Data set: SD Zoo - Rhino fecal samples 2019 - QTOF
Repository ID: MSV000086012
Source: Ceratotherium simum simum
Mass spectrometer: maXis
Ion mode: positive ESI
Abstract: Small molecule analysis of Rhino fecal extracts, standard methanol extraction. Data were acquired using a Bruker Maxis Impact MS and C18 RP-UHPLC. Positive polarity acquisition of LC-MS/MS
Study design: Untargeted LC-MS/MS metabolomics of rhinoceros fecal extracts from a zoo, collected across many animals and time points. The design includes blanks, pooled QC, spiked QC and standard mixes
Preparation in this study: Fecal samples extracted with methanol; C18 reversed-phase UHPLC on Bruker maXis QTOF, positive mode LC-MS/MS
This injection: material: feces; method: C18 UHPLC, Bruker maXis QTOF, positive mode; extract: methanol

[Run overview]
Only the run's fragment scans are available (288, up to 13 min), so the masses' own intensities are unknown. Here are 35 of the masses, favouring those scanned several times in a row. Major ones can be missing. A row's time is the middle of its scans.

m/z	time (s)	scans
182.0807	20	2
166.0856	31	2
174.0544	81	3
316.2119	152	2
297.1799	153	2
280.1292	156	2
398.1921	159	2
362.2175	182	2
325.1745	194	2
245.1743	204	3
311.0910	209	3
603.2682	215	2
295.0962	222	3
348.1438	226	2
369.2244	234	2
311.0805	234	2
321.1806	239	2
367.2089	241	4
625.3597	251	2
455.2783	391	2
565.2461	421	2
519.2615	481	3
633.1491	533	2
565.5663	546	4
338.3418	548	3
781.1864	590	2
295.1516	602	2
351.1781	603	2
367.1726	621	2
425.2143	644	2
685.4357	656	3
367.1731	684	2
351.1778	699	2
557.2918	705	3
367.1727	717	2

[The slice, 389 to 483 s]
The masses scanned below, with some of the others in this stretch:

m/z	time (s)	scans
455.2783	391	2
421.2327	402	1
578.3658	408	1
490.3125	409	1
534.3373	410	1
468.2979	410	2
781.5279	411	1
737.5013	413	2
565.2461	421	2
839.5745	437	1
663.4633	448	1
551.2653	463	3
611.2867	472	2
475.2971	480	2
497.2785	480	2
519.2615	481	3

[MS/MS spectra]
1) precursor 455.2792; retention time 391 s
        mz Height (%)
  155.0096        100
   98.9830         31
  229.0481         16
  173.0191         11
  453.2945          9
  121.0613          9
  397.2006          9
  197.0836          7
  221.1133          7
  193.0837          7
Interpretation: Ion C21H44O8P+, likely [M+H]+ of C21H43O8P; structure open. Confidence 0.93.
Annotated peaks:
193.0837: C11H13O3+
173.0191: C3H10O6P+
155.0096: C3H8O5P+
98.9830: H4O4P+

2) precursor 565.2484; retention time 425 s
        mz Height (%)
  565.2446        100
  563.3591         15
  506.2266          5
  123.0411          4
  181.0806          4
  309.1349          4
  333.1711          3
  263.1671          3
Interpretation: Best ion formula, uncertain: C33H33N4O5+. A better scan would help confirm this.

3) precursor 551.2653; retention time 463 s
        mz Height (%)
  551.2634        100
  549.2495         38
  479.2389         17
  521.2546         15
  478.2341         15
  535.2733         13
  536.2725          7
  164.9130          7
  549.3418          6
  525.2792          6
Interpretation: Best ion formula, uncertain: C33H35N4O4+.

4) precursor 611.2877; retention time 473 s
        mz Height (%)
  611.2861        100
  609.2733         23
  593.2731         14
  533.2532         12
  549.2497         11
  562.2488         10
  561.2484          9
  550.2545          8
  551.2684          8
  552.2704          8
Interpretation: Best ion formula, uncertain: C35H39N4O6+. Confidence 0.65.
Possible structures for C35H38N4O6 [M+H]+ (probability):
0.15 CCc1c2[nH]c(c1C)C=C1NC(=C3c4[nH]c(c(C)c4C(=O)C3C(=O)OC)C=c3[nH]c(c(C=O)c3CC)=C2)C(CCC(=O)O)C1C
0.85 not listed
Annotated peaks:
611.2861: precursor
593.2731: C35H37N4O5+ loss of H2O
561.2484: C34H33N4O4+
549.2497: C33H33N4O4+ loss of C2H6O2
533.2532: C33H33N4O3+ loss of C2H6O3

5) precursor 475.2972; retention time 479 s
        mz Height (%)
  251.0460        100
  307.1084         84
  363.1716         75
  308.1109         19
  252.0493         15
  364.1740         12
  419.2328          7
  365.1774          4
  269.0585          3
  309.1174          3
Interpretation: Ion C28H44O4P+, likely [M+H]+ of C28H43O4P; structure open. Confidence 0.90. Likely class: Organic phosphoric acids and derivatives.
Annotated peaks:
419.2328: C24H36O4P+ loss of C4H8
363.1716: C20H28O4P+ loss of C8H16
307.1084: C16H20O4P+ loss of C12H24

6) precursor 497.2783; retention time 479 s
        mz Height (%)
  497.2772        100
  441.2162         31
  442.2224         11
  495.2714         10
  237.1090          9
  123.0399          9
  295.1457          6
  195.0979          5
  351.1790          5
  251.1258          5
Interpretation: Comes out with scan 5, and the two masses fit one molecule, C28H43O4P, as [M+H]+ there and [M+Na]+ here. Without that clue: [M+H]+ of C24H40N4O5S; best candidate, uncertain: Cc1c(C)c(S(=O)(=O)NC(N)=NCCCC(N)C(=O)OC(C)(C)C)c(C)c2c1OC(C)(C)CC2. A better scan would help confirm this. Confidence 0.53.
Possible structures for C24H40N4O5S [M+H]+ (probability):
0.53 Cc1c(C)c(S(=O)(=O)NC(N)=NCCCC(N)C(=O)OC(C)(C)C)c(C)c2c1OC(C)(C)CC2
0.47 not listed
Annotated peaks:
441.2162: C20H33N4O5S+ loss of C4H8
295.1457: C15H23N2O2S+
195.0979: C6H15N2O5+
123.0399: C2H7N2O4+

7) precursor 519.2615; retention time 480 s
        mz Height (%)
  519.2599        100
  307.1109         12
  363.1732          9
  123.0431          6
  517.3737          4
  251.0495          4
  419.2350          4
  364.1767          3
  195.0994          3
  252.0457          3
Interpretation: Elutes with scan 6, and together they fit one molecule, C24H40N4O5S, as [M+H]+ there and [M+Na]+ here. The ion is then C24H40N4NaO5S+.
Annotated peaks:
519.2599: precursor
307.1109: C15H19N2O3S+
123.0431: C7H7O2+

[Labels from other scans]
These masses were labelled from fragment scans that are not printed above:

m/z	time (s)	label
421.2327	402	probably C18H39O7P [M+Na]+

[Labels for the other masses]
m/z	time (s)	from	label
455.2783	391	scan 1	probably C21H43O8P [M+H]+
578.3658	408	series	likely an ethoxylated polymer, in a series 44.026 Da apart in neutral mass
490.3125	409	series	likely an ethoxylated polymer, in a series 44.026 Da apart in neutral mass
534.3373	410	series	likely an ethoxylated polymer, in a series 44.026 Da apart in neutral mass
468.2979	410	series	likely an ethoxylated polymer, in a series 44.026 Da apart in neutral mass
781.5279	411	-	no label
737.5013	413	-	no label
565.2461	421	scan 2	tentatively C33H33N4O5+
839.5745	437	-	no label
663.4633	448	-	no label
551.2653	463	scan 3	tentatively C33H35N4O4+
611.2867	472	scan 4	tentatively C35H39N4O6+
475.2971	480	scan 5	probably C28H43O4P [M+H]+
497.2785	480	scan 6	tentatively Cc1c(C)c(S(=O)(=O)NC(N)=NCCCC(N)C(=O)OC(C)(C)C)c(C)c2c1OC(C)(C)CC2, C24H40N4O5S [M+H]+
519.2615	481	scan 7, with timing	probably [M+Na]+ of the molecule that gives 497.2785 (C24H40N4O5S)

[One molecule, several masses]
- At 480 s, 2 masses probably come from one molecule, tentatively Cc1c(C)c(S(=O)(=O)NC(N)=NCCCC(N)C(=O)OC(C)(C)C)c(C)c2c1OC(C)(C)CC2 (C24H40N4O5S): 497.2785 [M+H]+ and 519.2615 [M+Na]+.